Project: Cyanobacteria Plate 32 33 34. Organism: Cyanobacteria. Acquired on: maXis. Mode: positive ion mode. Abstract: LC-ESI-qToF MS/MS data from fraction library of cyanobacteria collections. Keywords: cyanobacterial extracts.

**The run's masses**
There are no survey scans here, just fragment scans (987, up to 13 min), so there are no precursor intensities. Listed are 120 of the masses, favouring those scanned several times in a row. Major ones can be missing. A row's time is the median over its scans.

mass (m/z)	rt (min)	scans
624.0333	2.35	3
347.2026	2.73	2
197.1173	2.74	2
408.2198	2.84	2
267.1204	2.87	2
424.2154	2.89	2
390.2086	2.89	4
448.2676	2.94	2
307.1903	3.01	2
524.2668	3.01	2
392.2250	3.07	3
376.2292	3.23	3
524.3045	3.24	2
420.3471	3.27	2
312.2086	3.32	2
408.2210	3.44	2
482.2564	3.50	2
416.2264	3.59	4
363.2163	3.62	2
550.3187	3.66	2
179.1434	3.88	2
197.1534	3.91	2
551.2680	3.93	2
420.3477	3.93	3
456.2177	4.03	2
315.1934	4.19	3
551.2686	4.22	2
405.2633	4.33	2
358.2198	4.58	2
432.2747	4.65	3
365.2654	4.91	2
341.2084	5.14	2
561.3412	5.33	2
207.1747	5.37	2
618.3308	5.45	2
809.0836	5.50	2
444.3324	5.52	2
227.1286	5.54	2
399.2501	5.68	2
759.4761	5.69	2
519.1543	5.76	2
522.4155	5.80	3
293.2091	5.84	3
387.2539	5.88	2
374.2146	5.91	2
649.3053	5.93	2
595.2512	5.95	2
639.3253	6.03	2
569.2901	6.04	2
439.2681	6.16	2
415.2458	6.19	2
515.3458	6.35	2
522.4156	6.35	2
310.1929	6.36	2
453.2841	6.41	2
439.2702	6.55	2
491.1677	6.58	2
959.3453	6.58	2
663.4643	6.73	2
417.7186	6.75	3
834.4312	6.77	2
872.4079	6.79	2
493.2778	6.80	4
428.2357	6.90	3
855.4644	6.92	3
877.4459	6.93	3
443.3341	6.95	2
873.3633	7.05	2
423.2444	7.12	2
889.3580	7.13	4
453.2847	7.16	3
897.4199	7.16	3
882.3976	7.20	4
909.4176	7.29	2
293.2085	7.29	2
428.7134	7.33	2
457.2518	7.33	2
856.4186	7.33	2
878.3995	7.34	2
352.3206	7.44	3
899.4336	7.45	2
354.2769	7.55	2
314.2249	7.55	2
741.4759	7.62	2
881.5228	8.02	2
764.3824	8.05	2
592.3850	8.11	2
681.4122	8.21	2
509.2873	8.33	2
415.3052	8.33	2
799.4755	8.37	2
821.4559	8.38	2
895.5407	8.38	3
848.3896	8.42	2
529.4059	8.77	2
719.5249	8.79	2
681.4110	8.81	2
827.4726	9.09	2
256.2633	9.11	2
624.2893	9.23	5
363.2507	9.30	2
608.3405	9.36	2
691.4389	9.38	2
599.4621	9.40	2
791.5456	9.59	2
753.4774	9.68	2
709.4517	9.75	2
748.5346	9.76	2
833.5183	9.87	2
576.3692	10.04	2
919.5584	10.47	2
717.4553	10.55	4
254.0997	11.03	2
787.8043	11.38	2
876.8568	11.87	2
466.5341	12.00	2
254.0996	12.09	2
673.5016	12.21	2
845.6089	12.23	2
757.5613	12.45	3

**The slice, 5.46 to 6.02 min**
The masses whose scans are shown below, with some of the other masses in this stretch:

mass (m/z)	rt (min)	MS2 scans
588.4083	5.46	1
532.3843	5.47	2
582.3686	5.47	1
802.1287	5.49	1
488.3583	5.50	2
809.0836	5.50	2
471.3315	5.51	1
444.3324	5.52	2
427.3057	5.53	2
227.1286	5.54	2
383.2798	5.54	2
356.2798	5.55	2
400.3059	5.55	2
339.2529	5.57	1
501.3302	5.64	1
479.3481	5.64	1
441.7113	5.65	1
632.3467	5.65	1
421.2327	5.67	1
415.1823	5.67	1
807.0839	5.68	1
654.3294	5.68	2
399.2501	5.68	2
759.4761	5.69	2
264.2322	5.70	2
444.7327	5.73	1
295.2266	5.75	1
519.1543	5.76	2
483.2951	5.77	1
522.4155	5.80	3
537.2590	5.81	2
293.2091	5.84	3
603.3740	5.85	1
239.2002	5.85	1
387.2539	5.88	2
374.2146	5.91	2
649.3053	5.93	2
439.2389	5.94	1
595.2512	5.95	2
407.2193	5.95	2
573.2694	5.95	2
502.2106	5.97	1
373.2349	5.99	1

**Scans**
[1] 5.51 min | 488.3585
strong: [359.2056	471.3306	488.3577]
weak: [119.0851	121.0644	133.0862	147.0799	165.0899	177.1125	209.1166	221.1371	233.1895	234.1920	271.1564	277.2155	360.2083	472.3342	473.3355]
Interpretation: Likely CC(C)(C)CC(C)(C)c1ccc(OCCOCCOCCOCCOCCOCCO)cc1 (C26H46O7, [M+NH4]+). Estimated probability 0.76.
Peak assignments:
  m/z 488.3577 precursor
  m/z 471.3306 C26H47O7+ (loss of NH3)
  m/z 359.2056 C18H31O7+ (piece *c1ccc(OCCOCCOCCOCCOCCOCCO)cc1)
  m/z 233.1895 C16H25O+ (piece *CCOc1ccc(C(C)(C)CC(C)(C)C)cc1)
  m/z 209.1166 C12H17O3+
  m/z 165.0899 C10H13O2+
  m/z 147.0799 C10H11O+
  m/z 121.0644 C8H9O+
Ranked candidates for C26H46O7 [M+NH4]+:
  CC(C)(C)CC(C)(C)c1ccc(OCCOCCOCCOCCOCCOCCO)cc1: 76%
  not listed: 24%

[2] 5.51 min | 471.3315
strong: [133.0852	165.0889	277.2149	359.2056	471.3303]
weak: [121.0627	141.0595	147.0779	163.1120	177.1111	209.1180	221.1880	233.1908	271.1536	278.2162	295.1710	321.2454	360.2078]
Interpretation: Appears at about the same time as scan 1, and the two masses fit one molecule, C26H46O7, as [M+NH4]+ there and [M+H]+ here. So this ion is probably C26H47O7+.
Peak assignments:
  m/z 471.3303 precursor
  m/z 359.2056 C18H31O7+ (loss of C8H16)
  m/z 277.2149 C18H29O2+ (loss of C8H18O5)
  m/z 271.1536 C14H23O5+
  m/z 233.1908 C16H25O+
  m/z 209.1180 C12H17O3+
  m/z 163.1120 C11H15O+

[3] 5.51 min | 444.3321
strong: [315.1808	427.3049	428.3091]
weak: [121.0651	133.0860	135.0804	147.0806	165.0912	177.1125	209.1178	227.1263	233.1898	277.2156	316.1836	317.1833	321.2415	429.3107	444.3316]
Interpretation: Likely CC(C)(C)CC(C)(C)c1ccc(OCCOCCOCCOCCOCCO)cc1 (C24H42O6, [M+NH4]+). Estimated probability 0.75.
Peak assignments:
  m/z 444.3316 precursor
  m/z 427.3049 C24H43O6+ (loss of NH3)
  m/z 315.1808 C16H27O6+ (piece *c1ccc(OCCOCCOCCOCCOCCO)cc1)
  m/z 233.1898 C16H25O+ (piece *CCOc1ccc(C(C)(C)CC(C)(C)C)cc1)
  m/z 209.1178 C12H17O3+
  m/z 165.0912 C10H13O2+
  m/z 147.0806 C10H11O+
  m/z 121.0651 C8H9O+
Ranked candidates for C24H42O6 [M+NH4]+:
  CC(C)(C)CC(C)(C)c1ccc(OCCOCCOCCOCCOCCO)cc1: 75%
  CCCCCC(C)(C)c1ccc(OCCOCCOCCOCCOCCO)cc1: 5%
  not listed: 20%

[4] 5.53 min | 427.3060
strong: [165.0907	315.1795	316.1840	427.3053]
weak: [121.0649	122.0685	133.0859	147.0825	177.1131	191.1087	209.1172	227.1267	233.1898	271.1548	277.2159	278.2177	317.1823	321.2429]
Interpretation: Elutes with scan 3, and together they fit one molecule, C24H42O6, as [M+NH4]+ there and [M+H]+ here. Likely CC(C)(C)CC(C)(C)c1ccc(OCCOCCOCCOCCOCCO)cc1 (C24H42O6, [M+H]+). Estimated probability 0.72. Likely class: Benzene and substituted derivatives.
Peak assignments:
  m/z 427.3053 precursor
  m/z 321.2429 C20H33O3+ (piece *CCOCCOCCOc1ccc(C(C)(C)CC(C)(C)C)cc1)
  m/z 315.1795 C16H27O6+ (piece *c1ccc(OCCOCCOCCOCCOCCO)cc1)
  m/z 277.2159 C18H29O2+ (piece *CCOCCOc1ccc(C(C)(C)CC(C)(C)C)cc1)
  m/z 271.1548 C14H23O5+ (loss of C10H20O)
  m/z 233.1898 C16H25O+ (piece *CCOc1ccc(C(C)(C)CC(C)(C)C)cc1)
  m/z 227.1267 C12H19O4+
  m/z 209.1172 C12H17O3+
  m/z 165.0907 C10H13O2+
  m/z 121.0649 C8H9O+
Ranked candidates for C24H42O6 [M+H]+:
  CC(C)(C)CC(C)(C)c1ccc(OCCOCCOCCOCCOCCO)cc1: 72%
  not listed: 28%

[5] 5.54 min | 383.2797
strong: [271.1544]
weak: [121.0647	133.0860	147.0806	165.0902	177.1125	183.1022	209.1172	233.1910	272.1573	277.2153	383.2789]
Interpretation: Tentatively Triton X-45(n=4), CC(C)(C)CC(C)(C)c1ccc(OCCOCCOCCOCCO)cc1 (C22H38O5, [M+H]+). Estimated probability 0.70.
Peak assignments:
  m/z 383.2789 precursor
  m/z 277.2153 C18H29O2+ (loss of C4H10O3)
  m/z 271.1544 C14H23O5+ (loss of C8H16)
  m/z 233.1910 C16H25O+ (loss of C6H14O4)
  m/z 209.1172 C12H17O3+ (loss of C10H22O2)
  m/z 165.0902 C10H13O2+
  m/z 121.0647 C8H9O+
Ranked candidates for C22H38O5 [M+H]+:
  Triton X-45(n=4), CC(C)(C)CC(C)(C)c1ccc(OCCOCCOCCOCCO)cc1: 70%
  CCCCCC(C)(C)c1ccc(OCCOCCOCCOCCO)cc1: 4%
  not listed: 26%

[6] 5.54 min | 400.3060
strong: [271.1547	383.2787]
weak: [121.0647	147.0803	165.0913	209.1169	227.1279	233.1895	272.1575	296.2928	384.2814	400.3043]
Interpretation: Appears at about the same time as scan 5, and the two masses fit one molecule, C22H38O5, as [M+H]+ there and [M+NH4]+ here. Tentatively Triton X-45(n=4), CC(C)(C)CC(C)(C)c1ccc(OCCOCCOCCOCCO)cc1 (C22H38O5, [M+NH4]+). Estimated probability 0.68.
Peak assignments:
  m/z 400.3043 precursor
  m/z 383.2787 C22H39O5+ (loss of NH3)
  m/z 271.1547 C14H23O5+ (loss of C8H19N)
  m/z 227.1279 C12H19O4+ (loss of C10H23NO)
  m/z 165.0913 C10H13O2+
  m/z 121.0647 C8H9O+
Ranked candidates for C22H38O5 [M+NH4]+:
  Triton X-45(n=4), CC(C)(C)CC(C)(C)c1ccc(OCCOCCOCCOCCO)cc1: 68%
  CCCCCC(C)(C)c1ccc(OCCOCCOCCOCCO)cc1: 3%
  not listed: 29%

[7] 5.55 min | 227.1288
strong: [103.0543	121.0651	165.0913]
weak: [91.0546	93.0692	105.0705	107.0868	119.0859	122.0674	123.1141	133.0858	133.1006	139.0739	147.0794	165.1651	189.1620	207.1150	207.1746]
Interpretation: Ion C12H19O4+, likely [M+H]+ of C12H18O4; structure open. Estimated probability 0.93.
Peak assignments:
  m/z 165.0913 C10H13O2+ (loss of C2H6O2)
  m/z 147.0794 C10H11O+
  m/z 133.1006 C10H13+ (loss of C2H6O4)
  m/z 133.0858 C6H13O3+ (loss of C6H6O)
  m/z 121.0651 C8H9O+ (loss of C4H10O3)
  m/z 119.0859 C9H11+ (loss of C3H8O4)
  m/z 105.0705 C8H9+ (loss of C4H10O4)
  m/z 103.0543 C8H7+
  m/z 93.0692 C7H9+ (loss of C5H10O4)
  m/z 91.0546 C7H7+ (loss of C5H12O4)
Ranked candidates for C12H18O4 [M+H]+:
  2-[2-(2-phenoxyethoxy)ethoxy]ethanol, OCCOCCOCCOc1ccccc1: 51%
  not listed: 49%

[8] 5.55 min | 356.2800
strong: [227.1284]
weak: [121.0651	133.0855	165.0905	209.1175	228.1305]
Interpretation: Composition C20H38NO4+; not identified further. Estimated probability 1.00.
Peak assignments:
  m/z 227.1284 C12H19O4+ (loss of C8H19N)
  m/z 165.0905 C10H13O2+
  m/z 121.0651 C8H9O+

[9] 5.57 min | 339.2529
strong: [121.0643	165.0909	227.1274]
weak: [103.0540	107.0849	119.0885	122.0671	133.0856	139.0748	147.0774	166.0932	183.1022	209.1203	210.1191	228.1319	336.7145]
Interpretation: Tentatively CC(C)(C)CC(C)(C)c1ccc(OCCOCCOCCO)cc1 (C20H34O4, [M+H]+). Estimated probability 0.67.
Peak assignments:
  m/z 227.1274 C12H19O4+ (loss of C8H16)
  m/z 183.1022 C10H15O3+ (loss of C10H20O)
  m/z 165.0909 C10H13O2+ (loss of C10H22O2)
  m/z 139.0748 C8H11O2+
  m/z 121.0643 C8H9O+
  m/z 107.0849 C8H11+
Ranked candidates for C20H34O4 [M+H]+:
  CC(C)(C)CC(C)(C)c1ccc(OCCOCCOCCO)cc1: 67%
  CCCCCC(C)(C)c1ccc(OCCOCCOCCO)cc1: 3%
  not listed: 30%

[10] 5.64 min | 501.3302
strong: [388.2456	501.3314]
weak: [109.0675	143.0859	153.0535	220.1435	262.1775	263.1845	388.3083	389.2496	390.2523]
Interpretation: Tentative composition C27H46N2NaO5+. A better scan would help confirm this. Estimated probability 0.68.
Peak assignments:
  m/z 501.3314 precursor
  m/z 263.1845 C13H27O5+
  m/z 262.1775 C14H25NNaO2+
  m/z 153.0535 C8H9O3+
  m/z 143.0859 C11H11+

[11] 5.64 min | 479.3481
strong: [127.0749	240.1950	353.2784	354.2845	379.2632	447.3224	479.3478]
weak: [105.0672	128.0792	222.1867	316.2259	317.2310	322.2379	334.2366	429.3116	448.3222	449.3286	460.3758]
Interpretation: Tentative composition C27H47N2O5+. Estimated probability 0.59.
Peak assignments:
  m/z 479.3478 precursor
  m/z 447.3224 C26H43N2O4+ (loss of CH4O)
  m/z 429.3116 C26H41N2O3+
  m/z 379.2632 C26H35O2+
  m/z 353.2784 C20H37N2O3+ (loss of C7H10O2)
  m/z 334.2366 C20H32NO3+ (loss of C7H15NO2)
  m/z 322.2379 C19H32NO3+ (loss of C8H15NO2)
  m/z 317.2310 C17H33O5+ (loss of C10H14N2)
  m/z 316.2259 C20H30NO2+ (loss of C7H17NO3)
  m/z 240.1950 C14H26NO2+
  m/z 127.0749 C7H11O2+

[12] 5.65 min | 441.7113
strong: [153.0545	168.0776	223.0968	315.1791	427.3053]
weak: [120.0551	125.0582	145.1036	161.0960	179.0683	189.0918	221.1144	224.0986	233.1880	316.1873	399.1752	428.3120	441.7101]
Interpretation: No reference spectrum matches. Formula: undetermined. Low-mass fragments fit 120.0551 C6H6N3+.

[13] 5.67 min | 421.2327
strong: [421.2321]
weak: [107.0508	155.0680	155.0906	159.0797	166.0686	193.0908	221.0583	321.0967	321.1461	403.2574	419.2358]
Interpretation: Tentative composition C18H39NaO7P+.

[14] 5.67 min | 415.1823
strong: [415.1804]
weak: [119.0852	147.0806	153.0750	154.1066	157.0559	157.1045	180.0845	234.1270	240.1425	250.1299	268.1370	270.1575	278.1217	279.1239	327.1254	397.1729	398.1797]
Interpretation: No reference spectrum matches. Formula: undetermined. Precursor loses H2O to 397.1729. Low-mass fragments fit 119.0852 C9H11+.

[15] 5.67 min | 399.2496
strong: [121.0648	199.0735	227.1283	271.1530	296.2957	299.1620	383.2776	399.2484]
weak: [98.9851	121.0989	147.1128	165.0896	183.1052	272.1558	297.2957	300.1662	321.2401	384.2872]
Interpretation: Tentative composition C18H40O7P+.

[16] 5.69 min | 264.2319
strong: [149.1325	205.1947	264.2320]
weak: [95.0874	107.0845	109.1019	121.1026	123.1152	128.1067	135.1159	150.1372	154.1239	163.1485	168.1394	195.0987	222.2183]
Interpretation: Ion C17H30NO+, likely [M+H]+ of C17H29NO; structure open. Estimated probability 0.83. Likely class: Prenol lipids.
Peak assignments:
  m/z 264.2320 precursor
  m/z 205.1947 C15H25+ (loss of C2H5NO)
  m/z 168.1394 C10H18NO+ (loss of C7H12)
  m/z 163.1485 C12H19+ (loss of C5H11NO)
  m/z 149.1325 C11H17+ (loss of C6H13NO)
  m/z 135.1159 C10H15+ (loss of C7H15NO)
  m/z 128.1067 C7H14NO+ (loss of C10H16)
  m/z 109.1019 C8H13+ (loss of C9H17NO)
  m/z 107.0845 C8H11+ (loss of C9H19NO)
Ranked candidates for C17H29NO [M+H]+:
  CC(=O)NC12CCCC(C)(CCC3C1CC3(C)C)C2: 6%
  CC(=O)NC1CC(C)(C)C2CCC3(C)CCCC12C3: 4%
  not listed: 90%

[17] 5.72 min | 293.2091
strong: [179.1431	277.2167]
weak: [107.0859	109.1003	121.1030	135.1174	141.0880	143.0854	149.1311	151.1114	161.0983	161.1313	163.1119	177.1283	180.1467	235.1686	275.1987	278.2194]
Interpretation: Tentative composition C18H29O3+. A better scan would help confirm this. Estimated probability 0.53.
Peak assignments:
  m/z 275.1987 C18H27O2+ (loss of H2O)
  m/z 235.1686 C15H23O2+ (loss of C3H6O)
  m/z 179.1431 C12H19O+ (loss of C6H10O2)
  m/z 177.1283 C12H17O+ (loss of C6H12O2)
  m/z 163.1119 C11H15O+ (loss of C7H14O2)
  m/z 161.1313 C12H17+ (loss of C6H12O3)
  m/z 151.1114 C10H15O+ (loss of C8H14O2)
  m/z 143.0854 C11H11+
  m/z 135.1174 C10H15+ (loss of C8H14O3)
  m/z 109.1003 C8H13+ (loss of C10H16O3)
  m/z 107.0859 C8H11+ (loss of C10H18O3)

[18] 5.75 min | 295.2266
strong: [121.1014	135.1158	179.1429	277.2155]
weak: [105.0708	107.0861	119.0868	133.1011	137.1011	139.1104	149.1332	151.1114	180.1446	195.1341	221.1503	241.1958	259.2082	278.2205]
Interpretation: C18H30O3, [M+H]+: FA 18:3;O or an isomer (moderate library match).
Peak assignments:
  m/z 277.2155 C18H29O2+ (loss of H2O)
  m/z 241.1958 C18H25+ (loss of 3 H2O)
  m/z 179.1429 C12H19O+ (loss of C6H12O2)
  m/z 151.1114 C10H15O+ (loss of C8H16O2)
  m/z 149.1332 C11H17+ (loss of C7H14O3)
  m/z 135.1158 C10H15+ (loss of C8H16O3)
  m/z 133.1011 C10H13+ (loss of C8H18O3)
  m/z 121.1014 C9H13+ (loss of C9H18O3)
  m/z 107.0861 C8H11+ (loss of C10H20O3)
  m/z 105.0708 C8H9+ (loss of C10H22O3)

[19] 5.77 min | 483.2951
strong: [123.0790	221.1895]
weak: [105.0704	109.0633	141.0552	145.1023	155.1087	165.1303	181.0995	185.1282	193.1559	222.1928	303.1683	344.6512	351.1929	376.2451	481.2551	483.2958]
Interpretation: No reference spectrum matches. Formula: undetermined. Low-mass fragments fit 141.0552 C7H9O3+, 105.0704 C8H9+.

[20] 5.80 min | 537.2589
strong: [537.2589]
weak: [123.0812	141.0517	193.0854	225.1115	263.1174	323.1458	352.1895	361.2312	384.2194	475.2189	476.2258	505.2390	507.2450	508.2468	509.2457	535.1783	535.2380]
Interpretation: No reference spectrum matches. Formula: undetermined. Precursor loses CH2O to 507.2450. Low-mass fragments fit 123.0812 C8H11O+.

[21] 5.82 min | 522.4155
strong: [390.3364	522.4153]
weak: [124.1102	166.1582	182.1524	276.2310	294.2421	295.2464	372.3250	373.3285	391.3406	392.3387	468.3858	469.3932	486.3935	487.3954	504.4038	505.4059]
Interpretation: Ion C31H56NO5+, likely [M+H]+ of C31H55NO5; structure open. Estimated probability 0.90.
Peak assignments:
  m/z 522.4153 precursor
  m/z 504.4038 C31H54NO4+ (loss of H2O)
  m/z 486.3935 C31H52NO3+ (loss of 2 H2O)
  m/z 469.3932 C31H51NO2+•
  m/z 468.3858 C31H50NO2+ (loss of 3 H2O)
  m/z 390.3364 C25H44NO2+ (loss of C6H12O3)
  m/z 372.3250 C25H42NO+ (loss of C6H14O4)
  m/z 294.2421 C18H32NO2+
  m/z 276.2310 C18H30NO+
  m/z 166.1582 C11H20N+

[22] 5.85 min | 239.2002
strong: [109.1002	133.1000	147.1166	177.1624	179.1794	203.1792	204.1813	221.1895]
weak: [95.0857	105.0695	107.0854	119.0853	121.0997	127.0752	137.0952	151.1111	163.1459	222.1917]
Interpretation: Ion C15H27O2+, likely [M+H]+ of C15H26O2; structure open. Estimated probability 0.78.
Peak assignments:
  m/z 221.1895 C15H25O+ (loss of H2O)
  m/z 203.1792 C15H23+ (loss of 2 H2O)
  m/z 179.1794 C13H23+ (loss of C2H4O2)
  m/z 151.1111 C10H15O+ (loss of C5H12O)
  m/z 137.0952 C9H13O+ (loss of C6H14O)
  m/z 127.0752 C7H11O2+ (loss of C8H16)
  m/z 119.0853 C9H11+
  m/z 109.1002 C8H13+ (loss of C7H14O2)
  m/z 107.0854 C8H11+ (loss of C7H16O2)
  m/z 105.0695 C8H9+
  m/z 95.0857 C7H11+ (loss of C8H16O2)

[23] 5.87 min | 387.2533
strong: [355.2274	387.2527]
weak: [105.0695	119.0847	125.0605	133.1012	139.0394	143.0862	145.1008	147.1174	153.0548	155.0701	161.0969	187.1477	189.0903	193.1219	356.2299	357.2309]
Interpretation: Ion C24H35O4+, likely [M+H]+ of C24H34O4; structure open. Estimated probability 0.77.
Peak assignments:
  m/z 387.2527 precursor
  m/z 355.2274 C23H31O3+ (loss of CH4O)
  m/z 193.1219 C12H17O2+ (loss of C12H18O2)
  m/z 187.1477 C14H19+
  m/z 161.0969 C11H13O+
  m/z 153.0548 C8H9O3+
  m/z 147.1174 C11H15+
  m/z 145.1008 C11H13+
  m/z 133.1012 C10H13+
  m/z 105.0695 C8H9+

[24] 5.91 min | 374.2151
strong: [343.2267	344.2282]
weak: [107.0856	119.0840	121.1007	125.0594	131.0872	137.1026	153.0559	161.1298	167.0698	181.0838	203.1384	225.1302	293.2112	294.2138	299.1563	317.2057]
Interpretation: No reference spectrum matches. Formula: undetermined. Low-mass fragments fit 121.1007 C9H13+, 107.0856 C8H11+.

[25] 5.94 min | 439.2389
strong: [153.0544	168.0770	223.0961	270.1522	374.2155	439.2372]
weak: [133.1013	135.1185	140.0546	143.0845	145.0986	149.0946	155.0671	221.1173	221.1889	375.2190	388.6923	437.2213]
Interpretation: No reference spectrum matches. Formula: undetermined. Low-mass fragments fit 133.1013 C10H13+.

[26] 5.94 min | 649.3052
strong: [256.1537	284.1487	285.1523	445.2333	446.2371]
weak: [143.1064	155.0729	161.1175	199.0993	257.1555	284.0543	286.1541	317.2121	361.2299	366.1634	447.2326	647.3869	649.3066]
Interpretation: Ion C35H45N4O6S+, likely [M+H]+ of C35H44N4O6S; structure open. Estimated probability 0.86.
Peak assignments:
  m/z 649.3066 precursor
  m/z 361.2299 C21H33N2OS+
  m/z 284.1487 C14H22NO5+
  m/z 256.1537 C13H22NO4+
  m/z 199.0993 C13H13NO+•
  m/z 161.1175 C8H17O3+
  m/z 143.1064 C8H15O2+

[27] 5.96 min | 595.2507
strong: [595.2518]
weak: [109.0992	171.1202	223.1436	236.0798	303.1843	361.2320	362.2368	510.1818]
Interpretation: Tentative composition C31H40NaO10+. Another ion of the same compound would help confirm this.

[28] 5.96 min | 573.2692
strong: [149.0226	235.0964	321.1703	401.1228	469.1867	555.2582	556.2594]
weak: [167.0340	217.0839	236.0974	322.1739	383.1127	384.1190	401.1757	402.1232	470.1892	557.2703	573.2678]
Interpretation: Tentative composition C31H41O10+. Estimated probability 0.85.
Peak assignments:
  m/z 555.2582 C31H39O9+ (loss of H2O)
  m/z 469.1867 C26H29O8+ (loss of C5H12O2)
  m/z 401.1228 C21H21O8+ (loss of C10H20O2)
  m/z 383.1127 C21H19O7+ (loss of C10H22O3)
  m/z 321.1703 C18H25O5+
  m/z 235.0964 C13H15O4+
  m/z 167.0340 C8H7O4+
  m/z 149.0226 C8H5O3+

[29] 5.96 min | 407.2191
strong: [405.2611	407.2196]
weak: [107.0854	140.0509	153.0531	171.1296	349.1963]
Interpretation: Tentative composition C24H32NaO4+. A better scan would help confirm this.

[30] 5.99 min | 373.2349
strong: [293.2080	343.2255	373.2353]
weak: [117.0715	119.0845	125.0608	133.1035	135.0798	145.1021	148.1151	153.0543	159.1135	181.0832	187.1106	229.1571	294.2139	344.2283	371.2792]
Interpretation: Tentative composition C21H34NaO4+. Estimated probability 0.86.
Peak assignments:
  m/z 373.2353 precursor
  m/z 343.2255 C20H32NaO3+ (loss of CH2O)
  m/z 293.2080 C16H30NaO3+ (loss of C5H4O)
  m/z 187.1106 C13H15O+
  m/z 181.0832 C8H14NaO3+ (loss of C13H20O)
  m/z 153.0543 C8H9O3+
  m/z 145.1021 C11H13+
  m/z 135.0798 C9H11O+
  m/z 119.0845 C9H11+

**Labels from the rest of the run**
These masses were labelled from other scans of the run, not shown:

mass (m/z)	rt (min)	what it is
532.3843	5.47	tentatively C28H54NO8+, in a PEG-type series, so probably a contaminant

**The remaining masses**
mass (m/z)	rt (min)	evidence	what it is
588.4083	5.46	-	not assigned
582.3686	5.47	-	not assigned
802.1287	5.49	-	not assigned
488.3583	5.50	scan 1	likely CC(C)(C)CC(C)(C)c1ccc(OCCOCCOCCOCCOCCOCCO)cc1, C26H46O7 [M+NH4]+, usually a lab contaminant
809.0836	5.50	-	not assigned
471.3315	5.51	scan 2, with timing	probably [M+H]+ of the molecule that gives 488.3583 (C26H46O7), usually a lab contaminant
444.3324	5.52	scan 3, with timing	probably [M+NH4]+ of the molecule that gives 427.3057 (likely CC(C)(C)CC(C)(C)c1ccc(OCCOCCOCCOCCOCCO)cc1), usually a lab contaminant
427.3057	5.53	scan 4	likely CC(C)(C)CC(C)(C)c1ccc(OCCOCCOCCOCCOCCO)cc1, C24H42O6 [M+H]+, usually a lab contaminant
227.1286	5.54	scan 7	probably C12H18O4 [M+H]+
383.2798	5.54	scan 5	tentatively Triton X-45(n=4), C22H38O5 [M+H]+, usually a lab contaminant
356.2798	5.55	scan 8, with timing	probably [M+NH4]+ of the molecule that gives 339.2529 (tentatively CC(C)(C)CC(C)(C)c1ccc(OCCOCCOCCO)cc1), usually a lab contaminant
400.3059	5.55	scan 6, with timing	probably [M+NH4]+ of the molecule that gives 383.2798 (tentatively Triton X-45(n=4)), usually a lab contaminant
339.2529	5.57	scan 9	tentatively CC(C)(C)CC(C)(C)c1ccc(OCCOCCOCCO)cc1, C20H34O4 [M+H]+, usually a lab contaminant
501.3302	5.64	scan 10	tentatively C27H46N2NaO5+
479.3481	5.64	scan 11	tentatively C27H47N2O5+
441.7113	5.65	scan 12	not assigned
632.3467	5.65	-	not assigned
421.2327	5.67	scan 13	tentatively C18H39NaO7P+
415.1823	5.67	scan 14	not assigned
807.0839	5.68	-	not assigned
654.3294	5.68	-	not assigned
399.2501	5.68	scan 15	tentatively C18H40O7P+
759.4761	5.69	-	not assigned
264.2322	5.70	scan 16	probably C17H29NO [M+H]+
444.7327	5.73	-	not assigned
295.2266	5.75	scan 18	tentatively FA 18:3;O or an isomer, C18H30O3 [M+H]+, though it lies in a PEG-type series
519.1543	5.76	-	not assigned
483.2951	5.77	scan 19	not assigned
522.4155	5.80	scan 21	probably C31H55NO5 [M+H]+
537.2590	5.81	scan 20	not assigned
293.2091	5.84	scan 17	tentatively C18H29O3+
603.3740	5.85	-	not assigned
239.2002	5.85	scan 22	probably C15H26O2 [M+H]+
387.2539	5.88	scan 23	probably C24H34O4 [M+H]+
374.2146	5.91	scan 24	not assigned
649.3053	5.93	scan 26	probably C35H44N4O6S [M+H]+
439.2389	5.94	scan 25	not assigned
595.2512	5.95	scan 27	tentatively C31H40NaO10+
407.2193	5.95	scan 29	tentatively C24H32NaO4+
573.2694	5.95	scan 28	tentatively C31H41O10+
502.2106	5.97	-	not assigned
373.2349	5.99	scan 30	tentatively C21H34NaO4+

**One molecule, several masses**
- At 5.50 min, 2 masses probably come from one molecule, likely CC(C)(C)CC(C)(C)c1ccc(OCCOCCOCCOCCOCCOCCO)cc1 (C26H46O7), usually a lab contaminant: 488.3583 [M+NH4]+ and 471.3315 [M+H]+.
- At 5.53 min, 2 masses probably come from one molecule, likely CC(C)(C)CC(C)(C)c1ccc(OCCOCCOCCOCCOCCO)cc1 (C24H42O6), usually a lab contaminant: 427.3057 [M+H]+ and 444.3324 [M+NH4]+.
- At 5.54 min, 2 masses probably come from one molecule, tentatively Triton X-45(n=4) (C22H38O5), usually a lab contaminant: 383.2798 [M+H]+ and 400.3059 [M+NH4]+.
- At 5.57 min, 2 masses probably come from one molecule, tentatively CC(C)(C)CC(C)(C)c1ccc(OCCOCCOCCO)cc1 (C20H34O4), usually a lab contaminant: 339.2529 [M+H]+ and 356.2798 [M+NH4]+.